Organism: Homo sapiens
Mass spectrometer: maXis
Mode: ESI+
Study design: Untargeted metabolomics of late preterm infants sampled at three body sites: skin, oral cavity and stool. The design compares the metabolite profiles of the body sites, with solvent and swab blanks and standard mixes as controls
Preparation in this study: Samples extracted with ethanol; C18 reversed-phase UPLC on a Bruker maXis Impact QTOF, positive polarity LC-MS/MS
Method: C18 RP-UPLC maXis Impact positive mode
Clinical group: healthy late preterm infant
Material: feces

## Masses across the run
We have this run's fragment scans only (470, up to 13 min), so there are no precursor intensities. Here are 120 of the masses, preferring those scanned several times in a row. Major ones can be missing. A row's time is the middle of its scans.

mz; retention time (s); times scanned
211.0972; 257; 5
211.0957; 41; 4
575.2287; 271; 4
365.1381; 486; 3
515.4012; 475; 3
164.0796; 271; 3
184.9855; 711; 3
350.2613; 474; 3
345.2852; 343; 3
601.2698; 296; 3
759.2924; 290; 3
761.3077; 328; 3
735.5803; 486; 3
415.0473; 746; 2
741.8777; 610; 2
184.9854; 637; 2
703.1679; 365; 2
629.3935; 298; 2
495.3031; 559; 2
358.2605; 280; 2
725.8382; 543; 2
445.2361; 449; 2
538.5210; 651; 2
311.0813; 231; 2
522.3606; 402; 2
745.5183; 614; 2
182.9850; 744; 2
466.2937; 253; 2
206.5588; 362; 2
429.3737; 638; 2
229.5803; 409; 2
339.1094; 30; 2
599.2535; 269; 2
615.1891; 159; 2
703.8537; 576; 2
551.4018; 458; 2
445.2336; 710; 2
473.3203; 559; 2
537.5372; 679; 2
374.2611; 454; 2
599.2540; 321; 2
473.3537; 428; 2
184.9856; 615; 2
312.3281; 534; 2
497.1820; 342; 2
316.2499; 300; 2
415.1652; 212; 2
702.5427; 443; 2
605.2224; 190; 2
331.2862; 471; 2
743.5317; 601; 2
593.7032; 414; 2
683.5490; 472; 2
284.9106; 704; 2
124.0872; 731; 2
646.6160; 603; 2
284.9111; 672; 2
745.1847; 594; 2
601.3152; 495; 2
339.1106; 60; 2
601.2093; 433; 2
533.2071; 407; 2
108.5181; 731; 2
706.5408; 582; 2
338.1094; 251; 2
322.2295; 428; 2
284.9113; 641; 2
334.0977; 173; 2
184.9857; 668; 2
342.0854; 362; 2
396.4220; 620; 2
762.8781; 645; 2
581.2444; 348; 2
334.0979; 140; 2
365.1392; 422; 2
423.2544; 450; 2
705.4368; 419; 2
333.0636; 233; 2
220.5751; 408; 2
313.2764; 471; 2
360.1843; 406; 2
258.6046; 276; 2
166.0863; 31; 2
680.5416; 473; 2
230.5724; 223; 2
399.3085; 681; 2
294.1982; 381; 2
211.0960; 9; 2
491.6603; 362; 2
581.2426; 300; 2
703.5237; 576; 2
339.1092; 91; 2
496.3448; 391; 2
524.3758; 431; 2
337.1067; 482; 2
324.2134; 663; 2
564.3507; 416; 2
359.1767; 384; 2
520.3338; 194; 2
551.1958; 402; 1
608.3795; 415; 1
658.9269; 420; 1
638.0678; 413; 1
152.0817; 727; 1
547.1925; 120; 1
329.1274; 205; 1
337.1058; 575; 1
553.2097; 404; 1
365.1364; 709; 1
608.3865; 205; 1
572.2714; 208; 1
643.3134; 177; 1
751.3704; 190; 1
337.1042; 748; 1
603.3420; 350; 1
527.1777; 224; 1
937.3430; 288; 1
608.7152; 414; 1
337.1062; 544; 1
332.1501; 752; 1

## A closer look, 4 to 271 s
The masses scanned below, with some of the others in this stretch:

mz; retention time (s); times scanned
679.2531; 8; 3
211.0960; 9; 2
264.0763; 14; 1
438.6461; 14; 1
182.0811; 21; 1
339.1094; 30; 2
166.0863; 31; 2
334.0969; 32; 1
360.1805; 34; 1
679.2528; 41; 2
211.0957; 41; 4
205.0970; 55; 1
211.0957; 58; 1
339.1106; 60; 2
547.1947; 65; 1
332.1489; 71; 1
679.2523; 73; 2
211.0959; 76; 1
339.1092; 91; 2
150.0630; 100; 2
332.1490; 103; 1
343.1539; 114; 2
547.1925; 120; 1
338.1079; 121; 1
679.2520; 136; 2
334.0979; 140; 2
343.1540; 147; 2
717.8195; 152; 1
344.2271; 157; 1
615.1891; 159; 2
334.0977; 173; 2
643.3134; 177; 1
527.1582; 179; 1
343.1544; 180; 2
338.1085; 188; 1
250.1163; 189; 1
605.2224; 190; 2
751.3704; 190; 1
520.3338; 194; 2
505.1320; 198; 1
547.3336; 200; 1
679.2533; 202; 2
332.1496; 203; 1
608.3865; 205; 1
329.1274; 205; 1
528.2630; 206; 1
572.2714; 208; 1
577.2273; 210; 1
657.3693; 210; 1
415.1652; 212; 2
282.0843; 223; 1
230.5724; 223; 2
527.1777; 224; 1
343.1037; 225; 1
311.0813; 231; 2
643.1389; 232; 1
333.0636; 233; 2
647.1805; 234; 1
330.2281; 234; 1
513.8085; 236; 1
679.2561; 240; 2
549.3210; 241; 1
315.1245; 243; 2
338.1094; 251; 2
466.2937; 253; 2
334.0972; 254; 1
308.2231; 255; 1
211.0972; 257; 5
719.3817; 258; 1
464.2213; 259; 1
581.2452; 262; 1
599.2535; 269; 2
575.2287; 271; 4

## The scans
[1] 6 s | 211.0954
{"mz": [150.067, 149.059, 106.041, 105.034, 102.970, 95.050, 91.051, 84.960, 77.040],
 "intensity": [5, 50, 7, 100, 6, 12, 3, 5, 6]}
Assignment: [M+H]+ of C11H14O4, probably 2-(2-Hydroxyethoxy)ethyl benzoate, O=C(OCCOCCO)c1ccccc1. Confidence 0.74. Likely class: Benzene and substituted derivatives.
Ranked candidates for C11H14O4 [M+H]+: 2-(2-Hydroxyethoxy)ethyl benzoate, O=C(OCCOCCO)c1ccccc1: 74%; other: 26%
Assigned peaks: 149.059 = C9H9O2+ (piece *CCOC(=O)c1ccccc1); 105.034 = C7H5O+ benzoyl; 95.050 = C6H7O+; 77.040 = C6H5+ phenyl

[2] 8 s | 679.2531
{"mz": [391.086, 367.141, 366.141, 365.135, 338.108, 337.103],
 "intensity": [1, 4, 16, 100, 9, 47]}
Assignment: Tentative formulas, best first: C40H39O10+ 0.16. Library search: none.

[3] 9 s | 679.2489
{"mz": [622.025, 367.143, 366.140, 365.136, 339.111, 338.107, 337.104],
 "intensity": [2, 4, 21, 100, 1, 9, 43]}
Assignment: Tentative formulas, best first: C29H43O18+ 0.24. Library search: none.

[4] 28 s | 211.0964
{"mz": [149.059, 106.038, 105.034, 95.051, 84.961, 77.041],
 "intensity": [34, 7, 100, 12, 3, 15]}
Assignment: [M+H]+ of C11H14O4, probably 2-(2-Hydroxyethoxy)ethyl benzoate, O=C(OCCOCCO)c1ccccc1. Confidence 0.73. Likely class: Benzene and substituted derivatives.
Ranked candidates for C11H14O4 [M+H]+: 2-(2-Hydroxyethoxy)ethyl benzoate, O=C(OCCOCCO)c1ccccc1: 73%; other: 27%
Assigned peaks: 149.059 = C9H9O2+ (piece *CCOC(=O)c1ccccc1); 105.034 = C7H5O+ benzoyl; 95.051 = C6H7O+; 77.041 = C6H5+ phenyl

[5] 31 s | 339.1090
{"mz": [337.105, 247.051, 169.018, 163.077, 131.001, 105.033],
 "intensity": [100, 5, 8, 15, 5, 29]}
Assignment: [M+Na]+ of C18H18O5; best candidate, uncertain: Diethylene glycol dibenzoate, O=C(OCCOCCOC(=O)c1ccccc1)c1ccccc1. The selected precursor is its M+2 isotope peak. Confidence 0.64.

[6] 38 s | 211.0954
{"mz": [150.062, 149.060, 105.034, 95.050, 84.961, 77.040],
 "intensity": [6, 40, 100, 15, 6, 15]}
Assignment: [M+H]+ of C11H14O4; best candidate, uncertain: 2-(2-Hydroxyethoxy)ethyl benzoate, O=C(OCCOCCO)c1ccccc1. This scan alone may not settle the call. Confidence 0.54.
Ranked candidates for C11H14O4 [M+H]+: 2-(2-Hydroxyethoxy)ethyl benzoate, O=C(OCCOCCO)c1ccccc1: 54%; other: 46%
Assigned peaks: 149.060 = C9H9O2+ loss of C2H6O2; 105.034 = C7H5O+; 95.050 = C6H7O+; 77.040 = C6H5+

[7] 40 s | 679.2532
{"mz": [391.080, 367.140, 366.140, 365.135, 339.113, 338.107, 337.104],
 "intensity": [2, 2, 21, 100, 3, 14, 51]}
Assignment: Tentative formulas, best first: C40H39O10+ 0.16. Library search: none.

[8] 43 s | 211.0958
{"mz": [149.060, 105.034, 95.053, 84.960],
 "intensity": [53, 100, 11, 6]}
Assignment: [M+H]+ of C11H14O4, probably 2-(2-Hydroxyethoxy)ethyl benzoate, O=C(OCCOCCO)c1ccccc1. Confidence 0.81.
Ranked candidates for C11H14O4 [M+H]+: 2-(2-Hydroxyethoxy)ethyl benzoate, O=C(OCCOCCO)c1ccccc1: 81%; other: 19%
Assigned peaks: 149.060 = C9H9O2+ (piece *CCOC(=O)c1ccccc1); 105.034 = C7H5O+ benzoyl

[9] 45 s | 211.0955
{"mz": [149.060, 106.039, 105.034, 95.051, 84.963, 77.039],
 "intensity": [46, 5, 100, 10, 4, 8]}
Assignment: [M+H]+ of C11H14O4, probably 2-(2-Hydroxyethoxy)ethyl benzoate, O=C(OCCOCCO)c1ccccc1. Confidence 0.74.
Ranked candidates for C11H14O4 [M+H]+: 2-(2-Hydroxyethoxy)ethyl benzoate, O=C(OCCOCCO)c1ccccc1: 74%; other: 26%
Assigned peaks: 149.060 = C9H9O2+ (piece *CCOC(=O)c1ccccc1); 105.034 = C7H5O+ benzoyl; 95.051 = C6H7O+; 77.039 = C6H5+ phenyl

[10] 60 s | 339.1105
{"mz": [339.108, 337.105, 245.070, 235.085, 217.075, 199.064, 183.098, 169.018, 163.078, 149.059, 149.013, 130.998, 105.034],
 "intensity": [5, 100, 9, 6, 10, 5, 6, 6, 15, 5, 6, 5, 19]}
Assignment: [M+Na]+ of C18H18O5; best candidate, uncertain: Diethylene glycol dibenzoate, O=C(OCCOCCOC(=O)c1ccccc1)c1ccccc1. The selected precursor is its M+2 isotope peak. Confidence 0.62.

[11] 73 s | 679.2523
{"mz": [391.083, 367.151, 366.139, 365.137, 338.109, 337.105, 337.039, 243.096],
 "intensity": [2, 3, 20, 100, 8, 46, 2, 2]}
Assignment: Tentative formulas, best first: C40H39O10+ 0.21. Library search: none.

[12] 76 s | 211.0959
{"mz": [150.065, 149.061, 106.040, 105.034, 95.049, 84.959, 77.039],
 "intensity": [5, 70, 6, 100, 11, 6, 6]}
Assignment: [M+H]+ of C11H14O4, probably 2-(2-Hydroxyethoxy)ethyl benzoate, O=C(OCCOCCO)c1ccccc1. Confidence 0.75. Likely class: Benzene and substituted derivatives.
Ranked candidates for C11H14O4 [M+H]+: 2-(2-Hydroxyethoxy)ethyl benzoate, O=C(OCCOCCO)c1ccccc1: 75%; other: 25%
Assigned peaks: 149.061 = C9H9O2+ (piece *CCOC(=O)c1ccccc1); 105.034 = C7H5O+ benzoyl; 95.049 = C6H7O+; 77.039 = C6H5+ phenyl

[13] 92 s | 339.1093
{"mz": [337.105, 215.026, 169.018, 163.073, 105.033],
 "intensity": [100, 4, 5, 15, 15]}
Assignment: [M+Na]+ of C18H18O5; best candidate, uncertain: Diethylene glycol dibenzoate, O=C(OCCOCCOC(=O)c1ccccc1)c1ccccc1. The selected precursor is its M+2 isotope peak. Confidence 0.62.

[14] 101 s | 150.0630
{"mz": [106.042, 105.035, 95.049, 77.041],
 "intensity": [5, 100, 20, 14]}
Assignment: Ion formula C9H9O2+; adduct and structure open. The selected precursor is its M+1 isotope peak. Confidence 0.97.

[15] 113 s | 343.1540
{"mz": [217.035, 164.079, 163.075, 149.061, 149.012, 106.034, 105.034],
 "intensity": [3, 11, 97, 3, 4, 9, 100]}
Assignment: [M+H]+ of C20H22O5; best candidate, uncertain: Di(propylene glycol) dibenzoate, CC(COCC(C)OC(=O)c1ccccc1)OC(=O)c1ccccc1. Confidence 0.61.
Ranked candidates for C20H22O5 [M+H]+: Di(propylene glycol) dibenzoate, CC(COCC(C)OC(=O)c1ccccc1)OC(=O)c1ccccc1: 61%; 2-(2-benzoyloxypropoxy)propyl benzoate, CC(COC(=O)c1ccccc1)OCC(C)OC(=O)c1ccccc1: 11%; 3-(3-benzoyloxypropoxy)propyl benzoate, O=C(OCCCOCCCOC(=O)c1ccccc1)c1ccccc1: 10%; 2-(1-benzoyloxypropan-2-yloxy)propyl benzoate, CC(COC(=O)c1ccccc1)OC(C)COC(=O)c1ccccc1: 9%; other: 9%
Assigned peaks: 163.075 = C10H11O2+; 105.034 = C7H5O+

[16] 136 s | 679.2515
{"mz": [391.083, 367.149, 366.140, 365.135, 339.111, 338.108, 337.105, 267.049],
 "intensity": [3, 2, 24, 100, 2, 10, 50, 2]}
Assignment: Tentative formulas, best first: C40H39O10+ 0.17. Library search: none.

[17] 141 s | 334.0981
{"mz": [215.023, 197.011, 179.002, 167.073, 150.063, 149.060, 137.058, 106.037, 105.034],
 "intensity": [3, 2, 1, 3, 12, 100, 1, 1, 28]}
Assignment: No formula scored well. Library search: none.

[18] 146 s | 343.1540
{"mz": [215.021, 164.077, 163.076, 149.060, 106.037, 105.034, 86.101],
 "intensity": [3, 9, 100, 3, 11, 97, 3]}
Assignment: [M+H]+ of C20H22O5; best candidate, uncertain: Di(propylene glycol) dibenzoate, CC(COCC(C)OC(=O)c1ccccc1)OC(=O)c1ccccc1. Confidence 0.61.
Ranked candidates for C20H22O5 [M+H]+: Di(propylene glycol) dibenzoate, CC(COCC(C)OC(=O)c1ccccc1)OC(=O)c1ccccc1: 61%; 2-(2-benzoyloxypropoxy)propyl benzoate, CC(COC(=O)c1ccccc1)OCC(C)OC(=O)c1ccccc1: 11%; 3-(3-benzoyloxypropoxy)propyl benzoate, O=C(OCCCOCCCOC(=O)c1ccccc1)c1ccccc1: 10%; 2-(1-benzoyloxypropan-2-yloxy)propyl benzoate, CC(COC(=O)c1ccccc1)OC(C)COC(=O)c1ccccc1: 9%; other: 9%
Assigned peaks: 163.076 = C10H11O2+; 105.034 = C7H5O+

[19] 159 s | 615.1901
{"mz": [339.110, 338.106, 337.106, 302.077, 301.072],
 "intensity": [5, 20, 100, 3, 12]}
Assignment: No formula scored well. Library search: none.

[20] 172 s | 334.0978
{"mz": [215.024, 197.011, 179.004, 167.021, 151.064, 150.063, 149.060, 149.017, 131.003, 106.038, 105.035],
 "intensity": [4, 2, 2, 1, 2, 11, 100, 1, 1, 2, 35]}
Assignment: No formula scored well. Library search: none.

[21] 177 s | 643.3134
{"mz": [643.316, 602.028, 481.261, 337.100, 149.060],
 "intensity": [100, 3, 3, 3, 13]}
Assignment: Ion C26H52NaO16+, likely [M+Na]+ of C26H52O16; structure open. Confidence 0.84. Likely class: Organooxygen compounds. Another ion of the same compound would help confirm this.
Assigned peaks: 643.316 = precursor; 481.261 = C20H42NaO11+

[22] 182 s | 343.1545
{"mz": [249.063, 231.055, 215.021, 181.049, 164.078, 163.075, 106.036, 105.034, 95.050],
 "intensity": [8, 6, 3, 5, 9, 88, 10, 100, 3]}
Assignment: [M+H]+ of C20H22O5; best candidate, uncertain: Di(propylene glycol) dibenzoate, CC(COCC(C)OC(=O)c1ccccc1)OC(=O)c1ccccc1. Confidence 0.60.
Ranked candidates for C20H22O5 [M+H]+: Di(propylene glycol) dibenzoate, CC(COCC(C)OC(=O)c1ccccc1)OC(=O)c1ccccc1: 60%; 2-(2-benzoyloxypropoxy)propyl benzoate, CC(COC(=O)c1ccccc1)OCC(C)OC(=O)c1ccccc1: 11%; 3-(3-benzoyloxypropoxy)propyl benzoate, O=C(OCCCOCCCOC(=O)c1ccccc1)c1ccccc1: 10%; 2-(1-benzoyloxypropan-2-yloxy)propyl benzoate, CC(COC(=O)c1ccccc1)OC(C)COC(=O)c1ccccc1: 9%; other: 10%
Assigned peaks: 181.049 = C9H9O4+; 163.075 = C10H11O2+; 105.034 = C7H5O+

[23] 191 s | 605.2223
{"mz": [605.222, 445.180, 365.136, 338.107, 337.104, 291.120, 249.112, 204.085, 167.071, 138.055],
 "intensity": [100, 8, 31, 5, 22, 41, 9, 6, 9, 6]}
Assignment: Ion C28H38NaO13+, likely [M+Na]+ of C28H38O13; structure open. This scan alone may not settle the call. Confidence 0.86.
Assigned peaks: 605.222 = precursor; 365.136 = C20H22NaO5+; 337.104 = C18H18NaO5+; 167.071 = C9H11O3+

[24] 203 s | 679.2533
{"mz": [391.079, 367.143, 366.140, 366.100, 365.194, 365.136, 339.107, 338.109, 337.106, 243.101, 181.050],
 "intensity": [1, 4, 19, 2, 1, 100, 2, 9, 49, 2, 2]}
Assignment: Tentative composition C38H40NaO10+. Another ion of the same compound would help confirm this. Confidence 0.87.

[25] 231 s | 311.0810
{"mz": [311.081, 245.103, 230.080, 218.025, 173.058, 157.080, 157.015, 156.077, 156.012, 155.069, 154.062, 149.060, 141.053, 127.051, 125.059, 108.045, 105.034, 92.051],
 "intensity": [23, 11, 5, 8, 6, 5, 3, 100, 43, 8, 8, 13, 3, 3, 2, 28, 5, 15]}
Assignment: [M+H]+ of C12H14N4O4S, probably Sulfadimethoxine, COc1cc(NS(=O)(=O)c2ccc(N)cc2)nc(OC)n1. Confidence 0.79. Likely class: Benzene and substituted derivatives.
Ranked candidates for C12H14N4O4S [M+H]+: Sulfadimethoxine, COc1cc(NS(=O)(=O)c2ccc(N)cc2)nc(OC)n1: 79%; sulphamoprine, COc1cc(OC)nc(NS(=O)(=O)c2ccc(N)cc2)n1: 9%; Sulfadoxine, COc1ncnc(NS(=O)(=O)c2ccc(N)cc2)c1OC: 5%; other: 7%
Assigned peaks: 311.081 = precursor; 245.103 = C12H13N4O2+ loss of H2O2S; 218.025 = C6H8N3O4S+ (piece *S(=O)(=O)Nc1cc(OC)nc(OC)n1); 173.058 = C6H9N2O4+; 156.077 = C6H10N3O2+ (piece *Nc1cc(OC)nc(OC)n1); 156.012 = C6H6NO2S+ (piece *S(=O)(=O)c1ccc(N)cc1); 154.062 = C6H8N3O2+ (piece *Nc1cc(OC)nc(OC)n1); 149.060 = C9H9O2+; 108.045 = C6H6NO+; 105.034 = C7H5O+; 92.051 = C6H6N+ (piece *c1ccc(N)cc1)

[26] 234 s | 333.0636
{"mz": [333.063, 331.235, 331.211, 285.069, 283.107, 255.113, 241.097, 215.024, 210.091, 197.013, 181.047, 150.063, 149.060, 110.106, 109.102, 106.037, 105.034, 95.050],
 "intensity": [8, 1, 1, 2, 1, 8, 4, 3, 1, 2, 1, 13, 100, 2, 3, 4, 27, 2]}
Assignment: Comes out with scan 25, and the two masses fit one molecule, C12H14N4O4S, as [M+H]+ there and [M+Na]+ here. [M+Na]+ of C12H14N4O4S, probably Sulfadimethoxine, COc1cc(NS(=O)(=O)c2ccc(N)cc2)nc(OC)n1. Another ion of the same compound would help confirm this. Confidence 0.74.
Assigned peaks: 333.063 = precursor; 149.060 = C9H9O2+; 105.034 = C7H5O+

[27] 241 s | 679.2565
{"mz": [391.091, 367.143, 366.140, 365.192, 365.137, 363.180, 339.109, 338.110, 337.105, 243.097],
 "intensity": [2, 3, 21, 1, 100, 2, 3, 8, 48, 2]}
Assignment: Tentative formulas, best first: C33H43O15+ 0.28. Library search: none.

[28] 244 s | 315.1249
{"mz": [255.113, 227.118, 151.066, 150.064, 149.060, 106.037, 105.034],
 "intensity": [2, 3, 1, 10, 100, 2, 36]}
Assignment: [M+H]+ of C18H18O5; probably Diethylene glycol dibenzoate, O=C(OCCOCCOC(=O)c1ccccc1)c1ccccc1 or a near isomer. Confidence 0.89.
Ranked candidates for C18H18O5 [M+H]+: Diethylene glycol dibenzoate, O=C(OCCOCCOC(=O)c1ccccc1)c1ccccc1: 48%; other: 52%
Assigned peaks: 149.060 = C9H9O2+; 105.034 = C7H5O+

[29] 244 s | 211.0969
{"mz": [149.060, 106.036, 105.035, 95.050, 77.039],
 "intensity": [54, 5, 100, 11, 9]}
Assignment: [M+H]+ of C11H14O4; a weak lead is 2-(2-Hydroxyethoxy)ethyl benzoate, O=C(OCCOCCO)c1ccccc1 or something close to it. Confidence 0.52.
Ranked candidates for C11H14O4 [M+H]+: 2-(2-Hydroxyethoxy)ethyl benzoate, O=C(OCCOCCO)c1ccccc1: 41%; other: 59%
Assigned peaks: 149.060 = C9H9O2+ loss of C2H6O2; 105.035 = C7H5O+; 95.050 = C6H7O+; 77.039 = C6H5+

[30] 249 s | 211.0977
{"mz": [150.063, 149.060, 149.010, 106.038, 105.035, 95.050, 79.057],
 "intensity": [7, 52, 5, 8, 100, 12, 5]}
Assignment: [M+H]+ of C11H14O4, probably 2-(2-Hydroxyethoxy)ethyl benzoate, O=C(OCCOCCO)c1ccccc1. Confidence 0.75. Likely class: Benzene and substituted derivatives.
Ranked candidates for C11H14O4 [M+H]+: 2-(2-Hydroxyethoxy)ethyl benzoate, O=C(OCCOCCO)c1ccccc1: 75%; other: 25%
Assigned peaks: 149.060 = C9H9O2+ (piece *CCOC(=O)c1ccccc1); 105.035 = C7H5O+ benzoyl; 95.050 = C6H7O+

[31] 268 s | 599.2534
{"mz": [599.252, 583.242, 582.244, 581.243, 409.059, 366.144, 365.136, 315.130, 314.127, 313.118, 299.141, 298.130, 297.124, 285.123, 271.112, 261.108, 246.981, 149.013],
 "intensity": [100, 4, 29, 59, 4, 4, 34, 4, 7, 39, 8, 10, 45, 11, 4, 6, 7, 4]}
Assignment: Ion C33H35N4O7+, likely [M+H]+ of C33H34N4O7; structure open. Confidence 0.85. Likely class: Tetrapyrroles and derivatives.
Assigned peaks: 599.252 = precursor; 581.243 = C33H33N4O6+ loss of H2O; 315.130 = C12H19N4O6+; 261.108 = C10H17N2O6+

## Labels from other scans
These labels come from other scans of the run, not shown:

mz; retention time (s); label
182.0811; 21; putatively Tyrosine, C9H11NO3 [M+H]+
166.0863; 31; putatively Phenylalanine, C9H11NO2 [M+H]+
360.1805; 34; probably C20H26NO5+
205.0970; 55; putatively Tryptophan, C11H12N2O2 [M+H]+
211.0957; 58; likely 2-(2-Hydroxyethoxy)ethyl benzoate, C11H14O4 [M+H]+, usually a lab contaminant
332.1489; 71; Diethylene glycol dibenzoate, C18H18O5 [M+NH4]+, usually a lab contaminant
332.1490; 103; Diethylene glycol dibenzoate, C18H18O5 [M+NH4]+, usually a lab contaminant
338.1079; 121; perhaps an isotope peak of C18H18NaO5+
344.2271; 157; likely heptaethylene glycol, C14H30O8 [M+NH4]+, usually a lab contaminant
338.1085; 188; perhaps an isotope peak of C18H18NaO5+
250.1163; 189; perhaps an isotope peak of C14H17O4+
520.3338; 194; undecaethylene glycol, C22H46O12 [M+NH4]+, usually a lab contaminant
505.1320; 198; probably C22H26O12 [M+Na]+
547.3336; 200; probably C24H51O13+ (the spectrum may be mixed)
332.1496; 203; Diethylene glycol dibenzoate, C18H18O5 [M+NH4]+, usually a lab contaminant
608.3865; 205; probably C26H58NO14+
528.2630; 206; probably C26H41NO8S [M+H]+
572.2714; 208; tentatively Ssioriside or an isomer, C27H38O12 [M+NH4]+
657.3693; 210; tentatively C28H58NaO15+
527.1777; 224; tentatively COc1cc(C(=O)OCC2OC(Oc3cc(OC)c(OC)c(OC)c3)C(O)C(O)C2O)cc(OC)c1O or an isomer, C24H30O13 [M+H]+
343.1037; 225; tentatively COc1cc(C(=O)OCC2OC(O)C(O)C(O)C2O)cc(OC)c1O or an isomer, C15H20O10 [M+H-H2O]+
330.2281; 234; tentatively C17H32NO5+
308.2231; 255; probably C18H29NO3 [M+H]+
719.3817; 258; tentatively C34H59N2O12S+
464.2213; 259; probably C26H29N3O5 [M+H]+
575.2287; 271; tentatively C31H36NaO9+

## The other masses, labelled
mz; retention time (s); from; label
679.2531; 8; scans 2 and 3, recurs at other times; unlabelled (perhaps background, or a peak's tail)
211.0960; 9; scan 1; likely 2-(2-Hydroxyethoxy)ethyl benzoate, C11H14O4 [M+H]+, usually a lab contaminant
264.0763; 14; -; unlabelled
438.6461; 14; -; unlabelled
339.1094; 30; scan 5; perhaps an isotope peak of C18H18NaO5+
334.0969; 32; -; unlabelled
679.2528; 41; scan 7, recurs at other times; unlabelled (perhaps background, or a peak's tail)
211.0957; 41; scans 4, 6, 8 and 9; likely 2-(2-Hydroxyethoxy)ethyl benzoate, C11H14O4 [M+H]+, usually a lab contaminant
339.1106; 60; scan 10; perhaps an isotope peak of C18H18NaO5+
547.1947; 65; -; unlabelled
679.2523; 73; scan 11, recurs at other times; unlabelled (perhaps background, or a peak's tail)
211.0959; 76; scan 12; likely 2-(2-Hydroxyethoxy)ethyl benzoate, C11H14O4 [M+H]+, usually a lab contaminant
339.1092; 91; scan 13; perhaps an isotope peak of C18H18NaO5+
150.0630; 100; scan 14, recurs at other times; perhaps an isotope peak of C9H9O2+ (perhaps background, or a peak's tail)
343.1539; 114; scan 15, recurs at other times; tentatively Di(propylene glycol) dibenzoate, C20H22O5 [M+H]+, usually a lab contaminant (perhaps background, or a peak's tail)
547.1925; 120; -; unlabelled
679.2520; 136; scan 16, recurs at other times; unlabelled (perhaps background, or a peak's tail)
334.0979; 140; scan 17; unlabelled
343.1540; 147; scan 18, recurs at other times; tentatively Di(propylene glycol) dibenzoate, C20H22O5 [M+H]+, usually a lab contaminant (perhaps background, or a peak's tail)
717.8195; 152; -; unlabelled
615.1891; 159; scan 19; unlabelled
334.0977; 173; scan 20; unlabelled
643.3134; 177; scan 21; probably C26H52O16 [M+Na]+
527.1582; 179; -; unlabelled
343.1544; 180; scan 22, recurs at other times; tentatively Di(propylene glycol) dibenzoate, C20H22O5 [M+H]+, usually a lab contaminant (perhaps background, or a peak's tail)
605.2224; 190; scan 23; probably C28H38O13 [M+Na]+
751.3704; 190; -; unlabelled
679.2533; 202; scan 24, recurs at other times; tentatively C38H40NaO10+ (perhaps background, or a peak's tail)
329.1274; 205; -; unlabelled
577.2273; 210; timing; probably [M+Na]+ of the molecule that gives 572.2714 (tentatively Ssioriside or an isomer)
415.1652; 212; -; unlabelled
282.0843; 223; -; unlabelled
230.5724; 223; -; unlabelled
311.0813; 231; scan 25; likely Sulfadimethoxine, C12H14N4O4S [M+H]+, often an added standard
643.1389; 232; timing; probably [2M+Na]+ of the molecule that gives 311.0813 (likely Sulfadimethoxine), often an added standard
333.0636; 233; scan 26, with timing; probably [M+Na]+ of the molecule that gives 311.0813 (likely Sulfadimethoxine), often an added standard
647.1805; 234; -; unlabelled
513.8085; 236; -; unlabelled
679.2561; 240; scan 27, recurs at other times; unlabelled (perhaps background, or a peak's tail)
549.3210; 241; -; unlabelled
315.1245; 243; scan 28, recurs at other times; likely Diethylene glycol dibenzoate or an isomer, C18H18O5 [M+H]+, usually a lab contaminant (perhaps background, or a peak's tail)
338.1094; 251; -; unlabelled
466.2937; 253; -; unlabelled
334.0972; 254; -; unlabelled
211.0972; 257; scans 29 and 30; likely 2-(2-Hydroxyethoxy)ethyl benzoate, C11H14O4 [M+H]+, usually a lab contaminant
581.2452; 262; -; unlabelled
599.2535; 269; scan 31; probably C33H34N4O7 [M+H]+

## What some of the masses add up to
- At 208 s, 2 masses probably come from one molecule, tentatively Ssioriside or an isomer (C27H38O12): 572.2714 [M+NH4]+ and 577.2273 [M+Na]+.
- At 231 s, 3 masses probably come from one molecule, likely Sulfadimethoxine (C12H14N4O4S), often an added standard: 311.0813 [M+H]+, 333.0636 [M+Na]+ and 643.1389 [2M+Na]+.